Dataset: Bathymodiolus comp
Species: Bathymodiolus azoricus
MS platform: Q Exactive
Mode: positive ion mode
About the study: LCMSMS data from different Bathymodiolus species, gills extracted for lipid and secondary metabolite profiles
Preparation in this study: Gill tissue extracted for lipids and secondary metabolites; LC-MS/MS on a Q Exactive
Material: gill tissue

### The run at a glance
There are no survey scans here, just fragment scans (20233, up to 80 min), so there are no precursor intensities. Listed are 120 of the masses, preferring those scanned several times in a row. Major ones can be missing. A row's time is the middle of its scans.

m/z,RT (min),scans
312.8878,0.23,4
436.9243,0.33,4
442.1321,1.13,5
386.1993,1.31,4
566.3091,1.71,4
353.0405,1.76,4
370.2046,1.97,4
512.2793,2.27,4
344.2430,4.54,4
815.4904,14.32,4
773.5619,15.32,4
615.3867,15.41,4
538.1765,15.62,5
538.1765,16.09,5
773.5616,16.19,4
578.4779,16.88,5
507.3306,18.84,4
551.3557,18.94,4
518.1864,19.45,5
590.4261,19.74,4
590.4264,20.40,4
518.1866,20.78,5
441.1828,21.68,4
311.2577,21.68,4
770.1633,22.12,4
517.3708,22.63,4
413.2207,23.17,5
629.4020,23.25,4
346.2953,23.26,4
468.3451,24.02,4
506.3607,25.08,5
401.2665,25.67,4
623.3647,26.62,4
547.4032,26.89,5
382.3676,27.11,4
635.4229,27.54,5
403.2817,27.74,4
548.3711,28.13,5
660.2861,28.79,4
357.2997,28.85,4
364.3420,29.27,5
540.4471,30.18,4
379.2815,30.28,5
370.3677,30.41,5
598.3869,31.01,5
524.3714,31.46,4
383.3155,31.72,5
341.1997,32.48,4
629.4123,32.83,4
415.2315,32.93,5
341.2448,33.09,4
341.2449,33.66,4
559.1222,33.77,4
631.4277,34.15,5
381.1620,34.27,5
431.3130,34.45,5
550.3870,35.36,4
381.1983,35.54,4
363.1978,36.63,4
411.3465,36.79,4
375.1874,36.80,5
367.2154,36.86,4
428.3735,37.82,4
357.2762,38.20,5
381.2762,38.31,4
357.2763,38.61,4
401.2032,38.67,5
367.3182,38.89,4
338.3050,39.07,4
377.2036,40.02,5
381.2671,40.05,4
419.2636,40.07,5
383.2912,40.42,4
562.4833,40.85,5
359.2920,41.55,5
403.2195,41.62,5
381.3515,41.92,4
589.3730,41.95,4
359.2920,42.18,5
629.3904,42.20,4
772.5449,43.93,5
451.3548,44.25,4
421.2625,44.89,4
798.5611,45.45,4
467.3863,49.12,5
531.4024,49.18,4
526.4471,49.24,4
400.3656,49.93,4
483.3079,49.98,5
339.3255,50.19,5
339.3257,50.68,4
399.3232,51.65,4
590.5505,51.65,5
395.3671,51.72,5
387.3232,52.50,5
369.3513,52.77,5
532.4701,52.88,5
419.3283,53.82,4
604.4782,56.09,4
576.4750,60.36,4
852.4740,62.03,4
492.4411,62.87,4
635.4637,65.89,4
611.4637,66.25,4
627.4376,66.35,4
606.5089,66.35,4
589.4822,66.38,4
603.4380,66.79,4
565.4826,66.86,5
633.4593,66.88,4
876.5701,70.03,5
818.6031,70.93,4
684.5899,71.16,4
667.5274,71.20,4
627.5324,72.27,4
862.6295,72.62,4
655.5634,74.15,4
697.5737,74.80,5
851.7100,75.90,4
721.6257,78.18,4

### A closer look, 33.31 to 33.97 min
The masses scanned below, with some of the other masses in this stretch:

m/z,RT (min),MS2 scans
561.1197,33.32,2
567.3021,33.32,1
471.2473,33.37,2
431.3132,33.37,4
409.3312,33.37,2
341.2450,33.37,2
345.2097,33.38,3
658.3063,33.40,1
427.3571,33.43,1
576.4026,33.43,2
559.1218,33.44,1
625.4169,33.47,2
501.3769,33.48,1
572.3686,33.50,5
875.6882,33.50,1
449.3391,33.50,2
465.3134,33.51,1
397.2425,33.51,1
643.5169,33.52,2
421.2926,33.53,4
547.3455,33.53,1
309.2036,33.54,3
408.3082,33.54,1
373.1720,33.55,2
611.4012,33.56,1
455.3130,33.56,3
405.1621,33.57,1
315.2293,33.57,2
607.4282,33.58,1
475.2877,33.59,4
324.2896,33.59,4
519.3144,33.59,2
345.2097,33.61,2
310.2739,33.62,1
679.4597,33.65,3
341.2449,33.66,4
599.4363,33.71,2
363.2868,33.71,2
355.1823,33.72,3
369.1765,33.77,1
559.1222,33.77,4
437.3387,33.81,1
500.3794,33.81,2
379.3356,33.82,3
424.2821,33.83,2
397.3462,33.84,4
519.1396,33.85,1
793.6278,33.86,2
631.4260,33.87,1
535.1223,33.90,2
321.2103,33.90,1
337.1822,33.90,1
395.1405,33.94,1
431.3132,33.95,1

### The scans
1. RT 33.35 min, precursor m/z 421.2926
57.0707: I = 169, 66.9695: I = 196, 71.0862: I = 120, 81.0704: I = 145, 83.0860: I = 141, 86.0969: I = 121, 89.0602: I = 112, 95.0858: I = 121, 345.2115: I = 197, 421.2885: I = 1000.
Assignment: Fragments with one fitting formula: 95.0858 C7H11+, 89.0602 C4H9O2+, 86.0969 C5H12N+, 83.0860 C6H11+, 81.0704 C6H9+, 71.0862 C5H11+.

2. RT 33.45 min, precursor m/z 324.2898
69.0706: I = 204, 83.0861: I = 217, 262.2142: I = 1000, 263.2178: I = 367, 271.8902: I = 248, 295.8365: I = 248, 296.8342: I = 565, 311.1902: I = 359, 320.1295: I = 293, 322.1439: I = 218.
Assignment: Tentative composition C20H38NO2+.

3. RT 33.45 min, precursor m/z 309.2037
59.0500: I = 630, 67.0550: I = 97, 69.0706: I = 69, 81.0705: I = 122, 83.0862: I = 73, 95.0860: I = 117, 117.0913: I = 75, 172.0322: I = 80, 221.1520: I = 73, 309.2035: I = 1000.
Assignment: Fragments with one fitting formula: 117.0913 C6H13O2+, 95.0860 C7H11+, 83.0862 C6H11+, 81.0705 C6H9+, 69.0706 C5H9+, 67.0550 C5H7+.

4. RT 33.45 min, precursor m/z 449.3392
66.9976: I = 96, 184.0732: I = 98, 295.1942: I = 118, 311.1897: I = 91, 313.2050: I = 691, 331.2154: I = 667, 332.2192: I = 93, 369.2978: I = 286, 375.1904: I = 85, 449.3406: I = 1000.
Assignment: Composition C29H46NaO2+; not identified further. This ion alone may not settle the call.

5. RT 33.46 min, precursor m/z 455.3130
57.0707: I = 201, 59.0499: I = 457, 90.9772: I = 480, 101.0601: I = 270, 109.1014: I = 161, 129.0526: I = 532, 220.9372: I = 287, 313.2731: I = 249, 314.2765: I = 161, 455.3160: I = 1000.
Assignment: Fragments with one fitting formula: 109.1014 C8H13+, 101.0601 C5H9O2+.

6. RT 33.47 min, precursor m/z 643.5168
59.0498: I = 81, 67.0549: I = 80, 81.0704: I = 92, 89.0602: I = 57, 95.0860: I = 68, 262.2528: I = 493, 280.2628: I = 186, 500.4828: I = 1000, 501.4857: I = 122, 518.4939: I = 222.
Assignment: Tentatively CCCCCCCCCC=CCCC=CC(O)C(COP(=O)(O)CCN)NC(=O)CCCCCCCCCCCCCCC or a related isomer (C36H71N2O5P, [M+H]+). Estimated probability 0.52. Likely class: Sphingolipids.
Peak assignments:
m/z 518.4939 C34H64NO2+
m/z 500.4828 C34H62NO+
m/z 262.2528 C18H32N+
m/z 95.0860 C7H11+
m/z 81.0704 C6H9+
m/z 67.0549 C5H7+
m/z 59.0498 C3H7O+
Ranked candidates for C36H71N2O5P [M+H]+:
CCCCCCCCCC=CCCC=CC(O)C(COP(=O)(O)CCN)NC(=O)CCCCCCCCCCCCCCC, p=38%
other, p=62%

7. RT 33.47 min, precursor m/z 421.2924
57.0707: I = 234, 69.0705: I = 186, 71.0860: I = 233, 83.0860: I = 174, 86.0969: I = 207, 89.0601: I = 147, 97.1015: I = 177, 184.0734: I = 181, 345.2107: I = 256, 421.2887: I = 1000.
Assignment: Fragments with one fitting formula: 97.1015 C7H13+, 89.0601 C4H9O2+, 86.0969 C5H12N+, 83.0860 C6H11+, 71.0860 C5H11+, 69.0705 C5H9+.

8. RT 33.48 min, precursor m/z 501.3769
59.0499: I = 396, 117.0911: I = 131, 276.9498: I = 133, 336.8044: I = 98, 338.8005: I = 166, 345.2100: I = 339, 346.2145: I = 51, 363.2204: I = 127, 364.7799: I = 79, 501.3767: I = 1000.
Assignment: Fragments with one fitting formula: 117.0911 C6H13O2+.

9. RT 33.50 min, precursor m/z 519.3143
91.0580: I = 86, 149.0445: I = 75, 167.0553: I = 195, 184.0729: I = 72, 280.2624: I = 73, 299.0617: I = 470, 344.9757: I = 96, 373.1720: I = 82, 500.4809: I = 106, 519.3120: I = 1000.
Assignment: Likely siloxane background ion. This scan alone may not settle the call. Estimated probability 0.93.

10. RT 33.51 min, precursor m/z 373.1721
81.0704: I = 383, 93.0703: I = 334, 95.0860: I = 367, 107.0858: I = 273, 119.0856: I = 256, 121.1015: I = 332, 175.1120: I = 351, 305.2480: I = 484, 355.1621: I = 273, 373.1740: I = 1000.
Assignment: Mass differences fit H2O to 355.1621. Fragments with one fitting formula: 121.1015 C9H13+, 119.0856 C9H11+, 107.0858 C8H11+, 95.0860 C7H11+, 93.0703 C7H9+, 81.0704 C6H9+.

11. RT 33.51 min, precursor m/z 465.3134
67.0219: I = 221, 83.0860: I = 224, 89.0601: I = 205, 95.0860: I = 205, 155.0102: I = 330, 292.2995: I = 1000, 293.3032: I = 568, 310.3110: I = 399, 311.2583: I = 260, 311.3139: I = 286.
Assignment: Tentative composition C29H46KO2+. This ion alone may not settle the call. Some main peaks are unassigned, so the spectrum may be mixed.

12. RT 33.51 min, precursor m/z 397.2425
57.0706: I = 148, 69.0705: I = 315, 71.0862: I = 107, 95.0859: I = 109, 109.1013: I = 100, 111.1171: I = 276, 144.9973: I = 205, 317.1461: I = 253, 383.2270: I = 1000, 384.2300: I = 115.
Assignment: Fragments with one fitting formula: 111.1171 C8H15+, 109.1013 C8H13+, 95.0859 C7H11+, 71.0862 C5H11+, 69.0705 C5H9+.

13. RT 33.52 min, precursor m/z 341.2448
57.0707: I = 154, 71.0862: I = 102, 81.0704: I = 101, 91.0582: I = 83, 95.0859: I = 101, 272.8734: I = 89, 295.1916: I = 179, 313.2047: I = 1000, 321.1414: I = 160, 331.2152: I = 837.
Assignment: Tentative composition C21H34NaO2+. This ion alone may not settle the call. Some main peaks are unassigned, so the spectrum may be mixed.

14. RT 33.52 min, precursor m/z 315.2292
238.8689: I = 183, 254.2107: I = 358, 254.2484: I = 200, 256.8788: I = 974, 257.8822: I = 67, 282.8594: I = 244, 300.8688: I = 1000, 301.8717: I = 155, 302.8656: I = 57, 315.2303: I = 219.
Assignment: Composition C19H32NaO2+; not identified further. This ion alone may not settle the call. Some main peaks are unassigned, so the spectrum may be mixed.

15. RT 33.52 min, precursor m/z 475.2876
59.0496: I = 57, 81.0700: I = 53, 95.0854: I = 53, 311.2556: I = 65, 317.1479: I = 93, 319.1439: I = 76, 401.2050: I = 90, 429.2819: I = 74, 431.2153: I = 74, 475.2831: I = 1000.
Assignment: Fragments with one fitting formula: 95.0854 C7H11+, 81.0700 C6H9+, 59.0496 C3H7O+.

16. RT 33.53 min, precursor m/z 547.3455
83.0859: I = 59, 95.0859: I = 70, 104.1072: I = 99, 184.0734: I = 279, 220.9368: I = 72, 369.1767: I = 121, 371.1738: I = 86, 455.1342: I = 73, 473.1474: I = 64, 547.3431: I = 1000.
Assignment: Fragments with one fitting formula: 104.1072 C5H14NO+, 95.0859 C7H11+, 83.0859 C6H11+.

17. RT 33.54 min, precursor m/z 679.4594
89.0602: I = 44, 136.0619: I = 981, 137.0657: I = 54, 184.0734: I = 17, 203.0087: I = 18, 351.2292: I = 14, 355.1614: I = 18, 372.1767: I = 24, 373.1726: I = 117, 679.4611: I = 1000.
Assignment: Composition C33H68NaO12+; not identified further. This ion alone may not settle the call.

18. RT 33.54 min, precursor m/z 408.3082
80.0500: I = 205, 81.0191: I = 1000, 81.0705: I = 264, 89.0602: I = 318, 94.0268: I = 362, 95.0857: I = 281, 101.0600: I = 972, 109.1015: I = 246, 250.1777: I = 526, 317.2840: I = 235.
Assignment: Fragments with one fitting formula: 109.1015 C8H13+, 101.0600 C5H9O2+, 95.0857 C7H11+, 89.0602 C4H9O2+, 81.0705 C6H9+, 80.0500 C5H6N+.

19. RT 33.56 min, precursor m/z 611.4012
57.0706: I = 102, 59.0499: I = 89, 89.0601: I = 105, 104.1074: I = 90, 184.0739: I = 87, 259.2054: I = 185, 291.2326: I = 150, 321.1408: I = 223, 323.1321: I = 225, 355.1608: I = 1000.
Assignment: Fragments with one fitting formula: 104.1074 C5H14NO+, 89.0601 C4H9O2+, 59.0499 C3H7O+, 57.0706 C4H9+.

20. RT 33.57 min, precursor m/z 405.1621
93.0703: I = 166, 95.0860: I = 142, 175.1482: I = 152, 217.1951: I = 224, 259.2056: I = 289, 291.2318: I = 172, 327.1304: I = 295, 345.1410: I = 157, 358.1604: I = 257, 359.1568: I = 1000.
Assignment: Mass differences fit CH2O2 to 359.1568, C2H4O2 to 345.1410. Fragments with one fitting formula: 95.0860 C7H11+, 93.0703 C7H9+.

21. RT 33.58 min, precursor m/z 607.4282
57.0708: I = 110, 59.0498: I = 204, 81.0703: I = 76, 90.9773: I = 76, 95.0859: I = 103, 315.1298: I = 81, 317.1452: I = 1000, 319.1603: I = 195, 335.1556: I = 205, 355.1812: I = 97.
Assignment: Fragments with one fitting formula: 95.0859 C7H11+, 81.0703 C6H9+, 59.0498 C3H7O+.

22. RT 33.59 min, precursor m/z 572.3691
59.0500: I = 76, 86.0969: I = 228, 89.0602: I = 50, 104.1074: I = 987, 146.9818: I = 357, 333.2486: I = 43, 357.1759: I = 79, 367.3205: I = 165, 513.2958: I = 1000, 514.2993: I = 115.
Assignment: Likely formula C28H56NO7P ([M+Na]+, ion C28H56NNaO7P+). Estimated probability 0.97.
Peak assignments:
m/z 513.2958 C25H47NaO7P+
m/z 146.9818 C2H5NaO4P+
m/z 104.1074 C5H14NO+
m/z 86.0969 C5H12N+
m/z 59.0500 C3H7O+

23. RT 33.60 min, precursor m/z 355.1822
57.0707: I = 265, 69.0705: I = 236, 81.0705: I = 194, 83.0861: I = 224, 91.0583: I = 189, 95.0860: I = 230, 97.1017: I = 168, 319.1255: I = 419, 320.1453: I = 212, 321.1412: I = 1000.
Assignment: Mass differences fit H2O + NH3 to 320.1453. Fragments with one fitting formula: 97.1017 C7H13+, 95.0860 C7H11+, 83.0861 C6H11+, 81.0705 C6H9+, 69.0705 C5H9+.

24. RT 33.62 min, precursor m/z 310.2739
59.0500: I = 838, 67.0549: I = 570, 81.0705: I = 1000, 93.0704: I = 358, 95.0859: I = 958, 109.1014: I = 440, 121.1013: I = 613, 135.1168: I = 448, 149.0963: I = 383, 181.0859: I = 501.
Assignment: Tentatively the lipid FA 18:3 methyl ester (C19H32O2, [M+NH4]+). Estimated probability 0.57.
Peak assignments:
m/z 149.0963 C10H13O+
m/z 135.1168 C10H15+
m/z 121.1013 C9H13+
m/z 109.1014 C8H13+
m/z 95.0859 C7H11+
m/z 93.0704 C7H9+
m/z 81.0705 C6H9+
m/z 67.0549 C5H7+
m/z 59.0500 C3H7O+

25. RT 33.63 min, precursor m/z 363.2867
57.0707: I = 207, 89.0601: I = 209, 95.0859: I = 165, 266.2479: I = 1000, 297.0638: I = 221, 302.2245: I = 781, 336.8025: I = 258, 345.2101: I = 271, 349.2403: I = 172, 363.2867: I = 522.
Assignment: Fragments with one fitting formula: 95.0859 C7H11+, 89.0601 C4H9O2+.

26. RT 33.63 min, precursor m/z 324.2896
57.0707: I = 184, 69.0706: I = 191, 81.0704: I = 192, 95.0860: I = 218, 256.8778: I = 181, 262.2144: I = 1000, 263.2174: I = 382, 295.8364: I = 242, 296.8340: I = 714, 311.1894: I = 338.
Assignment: Tentative composition C20H38NO2+.

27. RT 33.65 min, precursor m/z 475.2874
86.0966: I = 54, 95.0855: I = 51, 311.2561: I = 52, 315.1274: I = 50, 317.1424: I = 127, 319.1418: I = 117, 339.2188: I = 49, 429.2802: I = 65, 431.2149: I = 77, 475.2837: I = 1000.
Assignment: Fragments with one fitting formula: 95.0855 C7H11+, 86.0966 C5H12N+.

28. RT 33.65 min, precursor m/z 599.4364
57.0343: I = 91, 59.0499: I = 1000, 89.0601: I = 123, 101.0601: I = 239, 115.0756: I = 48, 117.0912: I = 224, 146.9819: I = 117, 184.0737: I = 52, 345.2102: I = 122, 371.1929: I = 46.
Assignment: Tentatively CC(O)COC(C)COC(C)COC(C)COC(C)COCC(C)OCC(C)OCC(C)OCC(C)OCC(C)O or a related isomer (C30H62O11, [M+H]+). Estimated probability 0.52.
Peak assignments:
m/z 371.1929 C15H31O10+
m/z 117.0912 C6H13O2+
m/z 115.0756 C6H11O2+
m/z 101.0601 C5H9O2+
m/z 89.0601 C4H9O2+
m/z 59.0499 C3H7O+
m/z 57.0343 C3H5O+

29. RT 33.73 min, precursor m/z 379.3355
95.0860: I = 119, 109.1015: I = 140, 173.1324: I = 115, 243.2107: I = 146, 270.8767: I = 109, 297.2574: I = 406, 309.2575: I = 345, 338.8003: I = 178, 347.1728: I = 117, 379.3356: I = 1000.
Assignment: Tentative composition C28H43+. This ion alone may not settle the call. Estimated probability 0.85.
Peak assignments:
m/z 379.3356 precursor
m/z 309.2575 C23H33+
m/z 243.2107 C18H27+
m/z 173.1324 C13H17+
m/z 109.1015 C8H13+
m/z 95.0860 C7H11+

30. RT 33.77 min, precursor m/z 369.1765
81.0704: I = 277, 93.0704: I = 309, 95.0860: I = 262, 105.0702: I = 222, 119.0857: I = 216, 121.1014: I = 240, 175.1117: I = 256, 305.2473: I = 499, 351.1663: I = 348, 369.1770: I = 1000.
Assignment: Mass differences fit H2O to 351.1663. Fragments with one fitting formula: 121.1014 C9H13+, 119.0857 C9H11+, 105.0702 C8H9+, 95.0860 C7H11+, 93.0704 C7H9+, 81.0704 C6H9+.

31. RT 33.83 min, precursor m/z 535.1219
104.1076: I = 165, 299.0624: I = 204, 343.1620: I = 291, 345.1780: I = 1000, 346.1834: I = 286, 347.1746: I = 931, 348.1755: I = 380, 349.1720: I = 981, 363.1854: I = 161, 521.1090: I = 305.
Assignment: Fragments with one fitting formula: 104.1076 C5H14NO+.

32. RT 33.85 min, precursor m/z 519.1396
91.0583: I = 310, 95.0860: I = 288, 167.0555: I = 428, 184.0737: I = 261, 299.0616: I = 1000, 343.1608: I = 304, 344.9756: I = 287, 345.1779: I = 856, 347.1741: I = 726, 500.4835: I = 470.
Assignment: Likely metal adduct ion. This scan alone may not settle the call. Estimated probability 0.79.

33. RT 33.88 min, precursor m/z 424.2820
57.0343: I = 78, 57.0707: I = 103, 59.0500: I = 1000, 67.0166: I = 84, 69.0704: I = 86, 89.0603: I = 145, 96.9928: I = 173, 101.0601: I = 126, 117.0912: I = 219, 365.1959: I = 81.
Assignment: Fragments with one fitting formula: 117.0912 C6H13O2+, 101.0601 C5H9O2+, 89.0603 C4H9O2+, 69.0704 C5H9+.

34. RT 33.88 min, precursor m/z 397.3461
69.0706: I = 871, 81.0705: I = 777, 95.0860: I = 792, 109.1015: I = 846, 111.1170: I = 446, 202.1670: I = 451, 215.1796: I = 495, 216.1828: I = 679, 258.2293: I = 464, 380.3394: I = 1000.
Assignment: Likely formula C28H44O ([M+H]+, ion C28H45O+). Estimated probability 0.77.
Peak assignments:
m/z 215.1796 C16H23+
m/z 111.1170 C8H15+
m/z 109.1015 C8H13+
m/z 95.0860 C7H11+
m/z 81.0705 C6H9+
m/z 69.0706 C5H9+

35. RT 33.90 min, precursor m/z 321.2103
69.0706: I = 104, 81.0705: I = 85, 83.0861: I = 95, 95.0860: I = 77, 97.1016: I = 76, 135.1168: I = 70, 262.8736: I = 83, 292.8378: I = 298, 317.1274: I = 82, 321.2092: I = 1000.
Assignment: Fragments with one fitting formula: 135.1168 C10H15+, 97.1016 C7H13+, 95.0860 C7H11+, 83.0861 C6H11+, 81.0705 C6H9+, 69.0706 C5H9+.

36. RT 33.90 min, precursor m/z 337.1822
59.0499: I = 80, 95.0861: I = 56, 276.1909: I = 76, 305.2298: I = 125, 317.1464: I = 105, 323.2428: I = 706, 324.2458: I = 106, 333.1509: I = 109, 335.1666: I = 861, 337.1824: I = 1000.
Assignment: Fragments with one fitting formula: 95.0861 C7H11+.

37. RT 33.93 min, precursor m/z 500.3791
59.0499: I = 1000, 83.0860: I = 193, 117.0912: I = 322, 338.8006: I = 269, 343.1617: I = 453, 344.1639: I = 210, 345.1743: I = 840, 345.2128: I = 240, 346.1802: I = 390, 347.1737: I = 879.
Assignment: Likely PPG (8), CC(O)COC(C)COC(C)COC(C)COC(C)COC(C)COC(C)COC(C)CO (C24H50O9, [M+NH4]+). Some main peaks are unassigned, so the spectrum may be mixed.

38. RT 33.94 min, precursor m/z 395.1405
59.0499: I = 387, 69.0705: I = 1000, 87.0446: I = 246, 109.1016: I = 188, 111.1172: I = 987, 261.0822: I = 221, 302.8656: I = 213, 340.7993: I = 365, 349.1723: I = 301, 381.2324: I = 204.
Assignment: Ranked ion formulas (unconfirmed): C23H24O4P+ 0.54. Top candidate: [M+H]+ of C23H23O4P. Under C23H24O4P+: assigned product ions: 111.1172 C8H15+, 109.1016 C8H13+, 69.0705 C5H9+, 59.0499 C3H7O+.

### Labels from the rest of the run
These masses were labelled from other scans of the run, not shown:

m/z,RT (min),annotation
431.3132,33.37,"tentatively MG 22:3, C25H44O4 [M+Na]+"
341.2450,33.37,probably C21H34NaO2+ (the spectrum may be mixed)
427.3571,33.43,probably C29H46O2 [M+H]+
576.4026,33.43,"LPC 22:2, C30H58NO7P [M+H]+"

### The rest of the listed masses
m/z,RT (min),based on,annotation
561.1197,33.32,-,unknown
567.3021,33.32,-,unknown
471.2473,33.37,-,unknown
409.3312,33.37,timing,probably [M+H]+ of the molecule that gives 431.3132 (tentatively MG 22:3)
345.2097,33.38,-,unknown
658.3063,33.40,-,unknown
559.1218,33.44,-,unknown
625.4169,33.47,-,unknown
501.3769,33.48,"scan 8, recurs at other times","unknown (perhaps background, or a peak's tail)"
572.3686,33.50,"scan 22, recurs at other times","probably C28H56NO7P [M+Na]+ (perhaps background, or a peak's tail)"
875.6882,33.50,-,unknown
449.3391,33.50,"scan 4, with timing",probably [M+Na]+ of the molecule that gives 427.3571 (C29H46O2)
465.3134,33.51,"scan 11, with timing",probably [M+K]+ of the molecule that gives 427.3571 (C29H46O2)
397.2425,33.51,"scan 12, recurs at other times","unknown (perhaps background, or a peak's tail)"
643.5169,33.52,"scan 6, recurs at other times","tentatively CCCCCCCCCC=CCCC=CC(O)C(COP(=O)(O)CCN)NC(=O)CCCCCCCCCCCCCCC or an isomer, C36H71N2O5P [M+H]+ (perhaps background, or a peak's tail)"
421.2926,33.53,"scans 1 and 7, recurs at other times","unknown (perhaps background, or a peak's tail)"
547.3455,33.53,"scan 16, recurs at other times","unknown (perhaps background, or a peak's tail)"
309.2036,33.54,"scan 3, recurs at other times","unknown (perhaps background, or a peak's tail)"
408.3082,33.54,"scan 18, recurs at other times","unknown (perhaps background, or a peak's tail)"
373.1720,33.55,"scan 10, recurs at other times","unknown (perhaps background, or a peak's tail)"
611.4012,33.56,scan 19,unknown
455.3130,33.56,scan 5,unknown
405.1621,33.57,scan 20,unknown
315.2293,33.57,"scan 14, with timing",probably [M+Na]+ of the molecule that gives 310.2739 (tentatively FA 18:3 methyl ester)
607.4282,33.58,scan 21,unknown
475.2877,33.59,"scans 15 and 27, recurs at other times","unknown (perhaps background, or a peak's tail)"
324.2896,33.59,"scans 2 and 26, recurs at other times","tentatively C20H38NO2+ (perhaps background, or a peak's tail)"
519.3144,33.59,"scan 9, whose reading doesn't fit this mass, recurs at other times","unknown (perhaps background, or a peak's tail)"
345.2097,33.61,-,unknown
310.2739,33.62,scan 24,"tentatively FA 18:3 methyl ester, C19H32O2 [M+NH4]+"
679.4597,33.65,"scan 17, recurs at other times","probably C33H68NaO12+ (perhaps background, or a peak's tail)"
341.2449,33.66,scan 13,tentatively C21H34NaO2+ (the spectrum may be mixed)
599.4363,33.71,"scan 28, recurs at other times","tentatively CC(O)COC(C)COC(C)COC(C)COC(C)COCC(C)OCC(C)OCC(C)OCC(C)OCC(C)O or an isomer, C30H62O11 [M+H]+, usually a lab contaminant (perhaps background, or a peak's tail)"
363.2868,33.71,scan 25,unknown
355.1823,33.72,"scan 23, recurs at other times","unknown (perhaps background, or a peak's tail)"
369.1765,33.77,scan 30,unknown
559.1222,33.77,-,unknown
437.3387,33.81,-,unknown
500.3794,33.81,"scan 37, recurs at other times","likely PPG (8), C24H50O9 [M+NH4]+ (the spectrum may be mixed), usually a lab contaminant (perhaps background, or a peak's tail)"
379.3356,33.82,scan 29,tentatively C28H43+
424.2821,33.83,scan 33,unknown
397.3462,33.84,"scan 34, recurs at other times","probably C28H44O [M+H]+ (perhaps background, or a peak's tail)"
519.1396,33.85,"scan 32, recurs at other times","probably a metal adduct ion (perhaps background, or a peak's tail)"
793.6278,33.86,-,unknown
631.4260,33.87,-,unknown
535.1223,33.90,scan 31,unknown
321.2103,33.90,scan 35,unknown
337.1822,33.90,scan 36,unknown
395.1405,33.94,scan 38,unknown
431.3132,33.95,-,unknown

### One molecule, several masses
- At 33.37 min, 2 masses probably come from one molecule, tentatively MG 22:3 (C25H44O4): 431.3132 [M+Na]+ and 409.3312 [M+H]+.
- At 33.43 min, 3 masses probably come from one molecule, C29H46O2: 427.3571 [M+H]+, 449.3391 [M+Na]+ and 465.3134 [M+K]+.
- At 33.62 min, 2 masses probably come from one molecule, tentatively FA 18:3 methyl ester (C19H32O2): 310.2739 [M+NH4]+ and 315.2293 [M+Na]+.